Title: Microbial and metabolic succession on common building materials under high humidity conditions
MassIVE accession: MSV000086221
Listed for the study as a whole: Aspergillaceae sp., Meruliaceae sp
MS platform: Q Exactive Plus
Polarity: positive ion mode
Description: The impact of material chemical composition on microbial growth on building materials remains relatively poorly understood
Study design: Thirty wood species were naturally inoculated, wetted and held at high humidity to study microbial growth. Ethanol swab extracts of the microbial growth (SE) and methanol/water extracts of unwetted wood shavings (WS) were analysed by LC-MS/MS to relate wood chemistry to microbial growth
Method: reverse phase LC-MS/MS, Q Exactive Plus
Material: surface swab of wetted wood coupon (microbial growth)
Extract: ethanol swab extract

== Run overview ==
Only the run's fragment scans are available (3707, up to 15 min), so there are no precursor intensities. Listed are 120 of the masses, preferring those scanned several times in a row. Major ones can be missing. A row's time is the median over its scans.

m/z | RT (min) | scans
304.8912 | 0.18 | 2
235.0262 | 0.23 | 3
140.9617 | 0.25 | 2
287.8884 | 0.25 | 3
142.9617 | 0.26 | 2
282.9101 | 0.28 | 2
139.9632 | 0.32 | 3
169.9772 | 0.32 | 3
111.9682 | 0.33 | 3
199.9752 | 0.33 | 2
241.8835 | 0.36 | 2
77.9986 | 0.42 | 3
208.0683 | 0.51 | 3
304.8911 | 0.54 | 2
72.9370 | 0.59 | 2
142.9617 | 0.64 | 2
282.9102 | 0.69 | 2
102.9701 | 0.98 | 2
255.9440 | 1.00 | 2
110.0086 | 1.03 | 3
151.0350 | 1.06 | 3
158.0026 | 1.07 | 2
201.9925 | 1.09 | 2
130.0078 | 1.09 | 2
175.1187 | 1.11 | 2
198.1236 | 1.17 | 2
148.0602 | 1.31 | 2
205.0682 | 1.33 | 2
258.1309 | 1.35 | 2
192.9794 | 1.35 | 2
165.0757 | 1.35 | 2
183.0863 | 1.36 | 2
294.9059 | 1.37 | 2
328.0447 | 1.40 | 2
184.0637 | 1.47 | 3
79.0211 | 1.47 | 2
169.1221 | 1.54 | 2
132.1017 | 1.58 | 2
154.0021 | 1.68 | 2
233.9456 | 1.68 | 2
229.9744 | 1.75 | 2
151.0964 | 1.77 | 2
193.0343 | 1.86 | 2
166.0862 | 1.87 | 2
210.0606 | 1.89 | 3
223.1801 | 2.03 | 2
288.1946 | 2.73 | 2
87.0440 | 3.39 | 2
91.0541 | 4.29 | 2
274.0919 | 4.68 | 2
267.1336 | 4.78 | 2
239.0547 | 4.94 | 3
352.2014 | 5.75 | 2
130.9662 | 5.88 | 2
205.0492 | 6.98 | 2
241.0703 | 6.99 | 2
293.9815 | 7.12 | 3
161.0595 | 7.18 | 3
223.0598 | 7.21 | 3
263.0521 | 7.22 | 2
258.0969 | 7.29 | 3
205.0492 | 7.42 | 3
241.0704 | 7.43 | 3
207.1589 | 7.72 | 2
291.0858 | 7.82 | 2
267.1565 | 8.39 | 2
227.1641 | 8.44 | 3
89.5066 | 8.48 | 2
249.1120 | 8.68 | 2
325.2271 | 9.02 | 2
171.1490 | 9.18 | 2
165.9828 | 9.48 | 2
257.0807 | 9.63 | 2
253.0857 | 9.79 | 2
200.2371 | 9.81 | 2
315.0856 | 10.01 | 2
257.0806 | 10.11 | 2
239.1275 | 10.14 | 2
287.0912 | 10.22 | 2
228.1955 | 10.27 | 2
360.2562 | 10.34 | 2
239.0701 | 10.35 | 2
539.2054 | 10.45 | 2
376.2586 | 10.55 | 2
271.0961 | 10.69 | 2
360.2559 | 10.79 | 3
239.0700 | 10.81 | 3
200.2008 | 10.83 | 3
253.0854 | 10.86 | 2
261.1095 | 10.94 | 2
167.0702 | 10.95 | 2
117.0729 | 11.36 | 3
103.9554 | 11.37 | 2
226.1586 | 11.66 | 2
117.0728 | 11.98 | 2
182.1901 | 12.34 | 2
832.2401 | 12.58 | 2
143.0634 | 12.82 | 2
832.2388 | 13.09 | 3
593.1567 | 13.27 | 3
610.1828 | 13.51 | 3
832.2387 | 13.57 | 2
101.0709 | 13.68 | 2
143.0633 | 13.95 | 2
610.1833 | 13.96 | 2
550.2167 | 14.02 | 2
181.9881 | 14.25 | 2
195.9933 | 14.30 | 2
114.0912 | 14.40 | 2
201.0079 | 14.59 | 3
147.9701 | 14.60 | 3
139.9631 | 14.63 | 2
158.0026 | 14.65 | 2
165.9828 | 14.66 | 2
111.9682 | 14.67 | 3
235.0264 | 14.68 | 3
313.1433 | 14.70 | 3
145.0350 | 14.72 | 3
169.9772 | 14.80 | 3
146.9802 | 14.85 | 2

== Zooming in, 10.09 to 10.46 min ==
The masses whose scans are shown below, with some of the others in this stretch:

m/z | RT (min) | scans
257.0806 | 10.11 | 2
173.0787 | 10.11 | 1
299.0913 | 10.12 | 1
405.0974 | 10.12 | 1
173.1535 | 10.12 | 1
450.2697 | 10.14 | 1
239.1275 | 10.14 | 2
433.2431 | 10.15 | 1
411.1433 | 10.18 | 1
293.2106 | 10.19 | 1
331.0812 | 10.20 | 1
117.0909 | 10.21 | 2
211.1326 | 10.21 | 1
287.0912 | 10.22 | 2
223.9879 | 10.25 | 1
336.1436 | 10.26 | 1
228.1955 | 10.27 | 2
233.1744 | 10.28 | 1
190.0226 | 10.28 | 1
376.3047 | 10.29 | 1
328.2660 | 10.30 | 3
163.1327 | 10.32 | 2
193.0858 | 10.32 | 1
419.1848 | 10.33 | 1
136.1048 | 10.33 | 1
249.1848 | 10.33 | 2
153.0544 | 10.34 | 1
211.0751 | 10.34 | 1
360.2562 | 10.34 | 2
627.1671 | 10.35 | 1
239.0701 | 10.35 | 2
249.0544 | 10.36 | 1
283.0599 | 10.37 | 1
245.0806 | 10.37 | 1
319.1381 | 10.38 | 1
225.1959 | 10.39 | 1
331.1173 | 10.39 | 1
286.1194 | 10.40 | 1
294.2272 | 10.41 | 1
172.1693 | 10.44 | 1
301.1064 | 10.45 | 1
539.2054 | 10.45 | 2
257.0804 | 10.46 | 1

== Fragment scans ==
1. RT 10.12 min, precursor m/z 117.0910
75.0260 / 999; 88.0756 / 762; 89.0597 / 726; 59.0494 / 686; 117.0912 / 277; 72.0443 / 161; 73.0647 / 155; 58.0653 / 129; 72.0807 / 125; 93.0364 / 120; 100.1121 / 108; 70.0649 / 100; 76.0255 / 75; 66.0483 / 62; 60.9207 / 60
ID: Possibly a dimer of the ion at 59.0494. Losses from the precursor: C2H4 to 89.0597. By mass alone: 89.0597 C4H9O2+, 88.0756 C4H10NO+, 73.0647 C4H9O+, 72.0807 C4H10N+, 72.0443 C3H6NO+, 70.0649 C4H8N+, 59.0494 C3H7O+, 58.0653 C3H8N+. No formula scored well. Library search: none.

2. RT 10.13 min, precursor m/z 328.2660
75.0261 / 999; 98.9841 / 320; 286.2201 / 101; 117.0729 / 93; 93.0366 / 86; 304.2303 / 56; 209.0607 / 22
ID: Ion formula probably C19H38NOS+. This scan alone may not settle the call.
Peaks:
m/z 75.0261 C3H7S+
m/z 93.0366 C3H9OS+
m/z 117.0729 C6H13S+
m/z 286.2201 C16H32NOS+ (C3H6 lost)

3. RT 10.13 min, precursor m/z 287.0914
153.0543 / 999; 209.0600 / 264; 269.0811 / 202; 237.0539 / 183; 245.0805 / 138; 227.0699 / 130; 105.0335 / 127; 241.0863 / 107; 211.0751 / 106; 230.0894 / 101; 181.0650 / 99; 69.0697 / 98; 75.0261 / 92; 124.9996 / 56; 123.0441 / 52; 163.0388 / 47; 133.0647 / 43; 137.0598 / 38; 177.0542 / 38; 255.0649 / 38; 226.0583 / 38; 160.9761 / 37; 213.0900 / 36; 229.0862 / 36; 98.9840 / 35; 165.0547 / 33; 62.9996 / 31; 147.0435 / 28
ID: Likely formula C16H14O5 ([M+H]+, ion C16H15O5+).
Peaks:
m/z 69.0697 C5H9+
m/z 105.0335 C7H5O+
m/z 123.0441 C7H7O2+
m/z 133.0647 C9H9O+
m/z 153.0543 C8H9O3+
m/z 163.0388 C9H7O3+
m/z 181.0650 C13H9O+
m/z 209.0600 C14H9O2+ (C2H6O3 lost)
m/z 211.0751 C14H11O2+ (C2H4O3 lost)
m/z 227.0699 C14H11O3+ (C2H4O2 lost)
m/z 237.0539 C15H9O3+
m/z 241.0863 C15H13O3+ (CH2O2 lost)
m/z 245.0805 C14H13O4+ (C2H2O lost)
m/z 269.0811 C16H13O4+ (H2O lost)

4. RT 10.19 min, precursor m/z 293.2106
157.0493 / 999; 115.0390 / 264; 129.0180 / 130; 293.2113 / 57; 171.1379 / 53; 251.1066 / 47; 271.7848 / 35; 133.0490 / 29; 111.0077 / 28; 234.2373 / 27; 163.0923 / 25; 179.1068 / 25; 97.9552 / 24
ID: Composition C18H29O3+; not identified further. This scan alone may not settle the call. Some main peaks are unassigned, so the spectrum may be mixed.

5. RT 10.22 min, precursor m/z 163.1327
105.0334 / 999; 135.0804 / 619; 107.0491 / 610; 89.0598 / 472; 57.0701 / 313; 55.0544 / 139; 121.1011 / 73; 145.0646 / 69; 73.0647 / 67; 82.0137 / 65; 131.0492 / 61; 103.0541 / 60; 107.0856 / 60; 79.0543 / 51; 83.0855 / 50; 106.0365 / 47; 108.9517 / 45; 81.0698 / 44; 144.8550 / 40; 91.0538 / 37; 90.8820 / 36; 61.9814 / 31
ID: Likely formula C8H18O3 ([M+H]+, ion C8H19O3+).

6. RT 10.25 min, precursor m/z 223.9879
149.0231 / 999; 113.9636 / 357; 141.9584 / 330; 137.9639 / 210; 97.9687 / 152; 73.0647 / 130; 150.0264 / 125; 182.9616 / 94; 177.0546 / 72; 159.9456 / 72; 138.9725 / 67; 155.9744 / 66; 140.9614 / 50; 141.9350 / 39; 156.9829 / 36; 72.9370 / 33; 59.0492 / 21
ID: Likely inorganic or metal-containing ion.

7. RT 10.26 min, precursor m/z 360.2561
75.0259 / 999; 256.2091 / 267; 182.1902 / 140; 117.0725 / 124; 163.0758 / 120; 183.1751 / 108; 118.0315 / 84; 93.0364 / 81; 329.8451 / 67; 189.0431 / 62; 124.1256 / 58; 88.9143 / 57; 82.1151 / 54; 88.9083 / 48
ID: Ion formula probably C19H38NO3S+. This ion alone may not settle the call.
Peaks:
m/z 75.0259 C3H7S+
m/z 93.0364 C3H9OS+
m/z 117.0725 C6H13S+
m/z 118.0315 C4H8NOS+
m/z 163.0758 C10H11O2+
m/z 182.1902 C12H24N+
m/z 256.2091 C15H30NS+

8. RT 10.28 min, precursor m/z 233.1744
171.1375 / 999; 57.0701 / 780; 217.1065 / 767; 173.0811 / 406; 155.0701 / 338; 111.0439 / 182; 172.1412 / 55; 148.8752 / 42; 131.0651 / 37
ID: Likely formula C12H24O4 ([M+H]+, ion C12H25O4+).
Candidates for C12H24O4 [M+H]+, with the chance of each:
0.13 2-(2-hydroxyethoxy)ethyl octanoate, CCCCCCCC(=O)OCCOCCO
0.04 2-(2-hydroxyethoxy)ethyl 2-ethylhexanoate, CCCCC(CC)C(=O)OCCOCCO
0.83 not listed
Peaks:
m/z 57.0701 C4H9+
m/z 111.0439 C6H7O2+
m/z 171.1375 C10H19O2+ (C2H6O2 lost)

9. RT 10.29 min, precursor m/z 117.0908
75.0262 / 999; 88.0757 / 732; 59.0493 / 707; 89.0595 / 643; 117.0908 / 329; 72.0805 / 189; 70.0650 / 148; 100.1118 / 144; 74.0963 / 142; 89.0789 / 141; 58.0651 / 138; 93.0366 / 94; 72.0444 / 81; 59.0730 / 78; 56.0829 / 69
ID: Possibly a dimer of the ion at 59.0493. Losses from the precursor: C2H4 to 89.0595. By mass alone: 89.0595 C4H9O2+, 88.0757 C4H10NO+, 72.0805 C4H10N+, 72.0444 C3H6NO+, 70.0650 C4H8N+, 59.0493 C3H7O+, 58.0651 C3H8N+. No formula scored well. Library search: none.

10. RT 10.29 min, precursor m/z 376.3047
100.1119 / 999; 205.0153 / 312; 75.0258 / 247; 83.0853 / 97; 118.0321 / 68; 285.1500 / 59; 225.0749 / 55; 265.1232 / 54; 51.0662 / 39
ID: Ion formula probably C20H42NO5+. This scan alone may not settle the call.
Peaks:
m/z 83.0853 C6H11+

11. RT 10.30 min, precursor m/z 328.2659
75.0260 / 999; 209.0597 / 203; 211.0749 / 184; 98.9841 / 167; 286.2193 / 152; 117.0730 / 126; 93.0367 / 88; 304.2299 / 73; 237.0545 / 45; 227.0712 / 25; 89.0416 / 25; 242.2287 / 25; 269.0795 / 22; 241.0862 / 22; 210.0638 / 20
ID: Ion formula probably C19H38NOS+. This scan alone may not settle the call.
Peaks:
m/z 75.0260 C3H7S+
m/z 93.0367 C3H9OS+
m/z 117.0730 C6H13S+
m/z 286.2193 C16H32NOS+ (C3H6 lost)

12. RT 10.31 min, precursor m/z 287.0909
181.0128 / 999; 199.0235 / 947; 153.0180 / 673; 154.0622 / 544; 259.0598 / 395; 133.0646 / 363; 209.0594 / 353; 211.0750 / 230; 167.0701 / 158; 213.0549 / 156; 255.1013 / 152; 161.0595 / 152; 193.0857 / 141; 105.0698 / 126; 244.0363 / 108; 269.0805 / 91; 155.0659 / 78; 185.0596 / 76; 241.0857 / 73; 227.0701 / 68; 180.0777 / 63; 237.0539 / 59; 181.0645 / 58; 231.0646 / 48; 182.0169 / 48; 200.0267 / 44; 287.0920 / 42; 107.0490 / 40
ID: Likely formula C16H14O5 ([M+H]+, ion C16H15O5+).
Peaks:
m/z 105.0698 C8H9+
m/z 133.0646 C9H9O+
m/z 153.0180 C7H5O4+
m/z 154.0622 C8H10O3+•
m/z 161.0595 C10H9O2+
m/z 167.0701 C9H11O3+
m/z 181.0128 C8H5O5+
m/z 181.0645 C13H9O+
m/z 185.0596 C12H9O2+
m/z 209.0594 C14H9O2+ (C2H6O3 lost)
m/z 211.0750 C14H11O2+ (C2H4O3 lost)
m/z 213.0549 C13H9O3+ (C3H6O2 lost)
m/z 227.0701 C14H11O3+ (C2H4O2 lost)
m/z 231.0646 C13H11O4+ (C3H4O lost)
m/z 237.0539 C15H9O3+
m/z 241.0857 C15H13O3+ (CH2O2 lost)
m/z 244.0363 C13H8O5+•
m/z 259.0598 C14H11O5+ (C2H4 lost)
m/z 269.0805 C16H13O4+ (H2O lost)
m/z 287.0920 precursor

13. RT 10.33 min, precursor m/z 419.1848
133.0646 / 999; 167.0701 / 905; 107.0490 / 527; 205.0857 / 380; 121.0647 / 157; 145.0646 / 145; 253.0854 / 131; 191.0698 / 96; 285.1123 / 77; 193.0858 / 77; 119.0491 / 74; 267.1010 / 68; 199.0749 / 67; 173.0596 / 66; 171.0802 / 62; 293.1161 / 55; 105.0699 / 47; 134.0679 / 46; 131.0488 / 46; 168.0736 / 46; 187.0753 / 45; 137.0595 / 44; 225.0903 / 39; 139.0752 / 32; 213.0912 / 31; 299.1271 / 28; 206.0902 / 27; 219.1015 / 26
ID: Formula candidates: C26H27O5+ 0.79; C18H31N2O7S+ 0.16. If C26H27O5+: assigned product ions: 293.1161 C19H17O3+, 285.1123 C17H17O4+, 267.1010 C17H15O3+, 253.0854 C16H13O3+, 205.0857 C12H13O3+, 199.0749 C13H11O2+, 193.0858 C11H13O3+, 191.0698 C11H11O3+, 187.0753 C12H11O2+, 173.0596 C11H9O2+, 171.0802 C12H11O+, 167.0701 C9H11O3+, 145.0646 C10H9O+, 137.0595 C8H9O2+, 133.0646 C9H9O+, 131.0488 C9H7O+, 121.0647 C8H9O+, 119.0491 C8H7O+, 107.0490 C7H7O+, 105.0699 C8H9+. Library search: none.

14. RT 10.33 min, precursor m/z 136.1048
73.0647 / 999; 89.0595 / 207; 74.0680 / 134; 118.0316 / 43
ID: Likely 2-(2-Ethoxyethoxy)ethanol, CCOCCOCCO (C6H14O3, [M+H]+). Class: Organooxygen compounds. The selected precursor is its M+1 isotope peak.

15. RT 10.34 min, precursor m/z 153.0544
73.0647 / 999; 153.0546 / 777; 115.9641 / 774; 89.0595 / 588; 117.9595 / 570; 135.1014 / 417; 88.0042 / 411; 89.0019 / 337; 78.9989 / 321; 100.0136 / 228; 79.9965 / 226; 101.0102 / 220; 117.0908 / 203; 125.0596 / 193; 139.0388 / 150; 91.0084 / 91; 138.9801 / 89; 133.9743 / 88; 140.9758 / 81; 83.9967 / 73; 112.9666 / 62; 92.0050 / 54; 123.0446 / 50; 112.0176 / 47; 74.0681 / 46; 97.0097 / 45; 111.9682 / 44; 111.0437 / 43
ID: Ion formula probably C8H9O3+. Some main peaks are unassigned, so the spectrum may be mixed.

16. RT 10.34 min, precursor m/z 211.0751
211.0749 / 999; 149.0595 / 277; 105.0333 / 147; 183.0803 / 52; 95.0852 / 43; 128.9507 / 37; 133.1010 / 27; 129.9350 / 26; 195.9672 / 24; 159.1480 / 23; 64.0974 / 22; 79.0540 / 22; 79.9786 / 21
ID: Composition C14H11O2+; not identified further.

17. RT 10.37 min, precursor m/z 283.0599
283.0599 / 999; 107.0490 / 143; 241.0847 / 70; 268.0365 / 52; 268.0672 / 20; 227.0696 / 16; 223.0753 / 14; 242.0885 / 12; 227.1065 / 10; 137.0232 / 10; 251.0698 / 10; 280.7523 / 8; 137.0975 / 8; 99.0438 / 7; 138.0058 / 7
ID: Ion formula probably C16H11O5+.

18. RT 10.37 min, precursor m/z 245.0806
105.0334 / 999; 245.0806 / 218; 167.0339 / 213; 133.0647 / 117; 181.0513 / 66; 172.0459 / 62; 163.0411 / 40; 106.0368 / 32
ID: Ion formula probably C14H13O4+. Possibly formed in the source.
Peaks:
m/z 105.0334 C7H5O+
m/z 133.0647 C9H9O+
m/z 167.0339 C8H7O4+ (C6H6 lost)
m/z 245.0806 precursor

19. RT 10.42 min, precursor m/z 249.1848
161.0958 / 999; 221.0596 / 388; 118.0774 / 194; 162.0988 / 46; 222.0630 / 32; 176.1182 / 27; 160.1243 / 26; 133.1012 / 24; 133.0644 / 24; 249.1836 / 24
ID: Likely formula C16H24O2 ([M+H]+, ion C16H25O2+).
Peaks:
m/z 118.0774 C9H10+•
m/z 161.0958 C11H13O+ (C5H12O lost)
m/z 249.1836 precursor

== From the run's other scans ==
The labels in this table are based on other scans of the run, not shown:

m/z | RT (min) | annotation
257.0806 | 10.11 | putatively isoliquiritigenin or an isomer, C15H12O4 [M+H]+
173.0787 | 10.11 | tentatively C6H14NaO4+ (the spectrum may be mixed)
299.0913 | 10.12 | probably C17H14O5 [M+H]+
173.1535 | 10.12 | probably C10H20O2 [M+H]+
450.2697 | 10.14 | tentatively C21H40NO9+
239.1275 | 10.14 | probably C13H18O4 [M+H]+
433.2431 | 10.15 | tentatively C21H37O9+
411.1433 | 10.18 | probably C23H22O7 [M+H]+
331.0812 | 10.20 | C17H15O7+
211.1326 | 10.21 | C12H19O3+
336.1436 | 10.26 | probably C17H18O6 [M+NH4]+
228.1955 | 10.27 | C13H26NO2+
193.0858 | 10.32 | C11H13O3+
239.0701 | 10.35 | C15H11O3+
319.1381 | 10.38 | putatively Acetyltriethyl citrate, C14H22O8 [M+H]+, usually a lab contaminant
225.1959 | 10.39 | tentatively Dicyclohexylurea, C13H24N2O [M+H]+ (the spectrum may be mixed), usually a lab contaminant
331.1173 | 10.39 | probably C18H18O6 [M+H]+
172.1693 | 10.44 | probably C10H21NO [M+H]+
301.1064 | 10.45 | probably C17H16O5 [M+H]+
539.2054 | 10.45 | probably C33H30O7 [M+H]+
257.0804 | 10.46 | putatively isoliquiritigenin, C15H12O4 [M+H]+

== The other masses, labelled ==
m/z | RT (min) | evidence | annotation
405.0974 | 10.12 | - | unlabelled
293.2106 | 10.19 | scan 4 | probably C18H29O3+ (the spectrum may be mixed)
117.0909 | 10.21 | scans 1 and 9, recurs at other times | unlabelled (perhaps background, or a peak's tail)
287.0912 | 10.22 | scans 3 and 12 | probably C16H14O5 [M+H]+
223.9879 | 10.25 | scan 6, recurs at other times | probably an inorganic or metal-containing ion (perhaps background, or a peak's tail)
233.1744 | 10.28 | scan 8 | probably C12H24O4 [M+H]+
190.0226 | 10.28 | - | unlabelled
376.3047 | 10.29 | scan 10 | tentatively C20H42NO5+
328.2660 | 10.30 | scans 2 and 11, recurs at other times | tentatively C19H38NOS+ (perhaps background, or a peak's tail)
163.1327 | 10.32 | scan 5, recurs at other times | probably C8H18O3 [M+H]+ (perhaps background, or a peak's tail)
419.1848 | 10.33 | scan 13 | unlabelled
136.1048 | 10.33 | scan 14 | perhaps an isotope peak of C6H15O3+
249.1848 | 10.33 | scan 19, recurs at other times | probably C16H24O2 [M+H]+ (perhaps background, or a peak's tail)
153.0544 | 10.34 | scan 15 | tentatively C8H9O3+ (the spectrum may be mixed)
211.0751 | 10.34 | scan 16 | probably C14H11O2+
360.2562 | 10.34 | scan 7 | tentatively C19H38NO3S+
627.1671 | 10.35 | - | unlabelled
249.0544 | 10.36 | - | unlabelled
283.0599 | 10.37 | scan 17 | tentatively C16H11O5+
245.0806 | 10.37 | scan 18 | tentatively C14H13O4+
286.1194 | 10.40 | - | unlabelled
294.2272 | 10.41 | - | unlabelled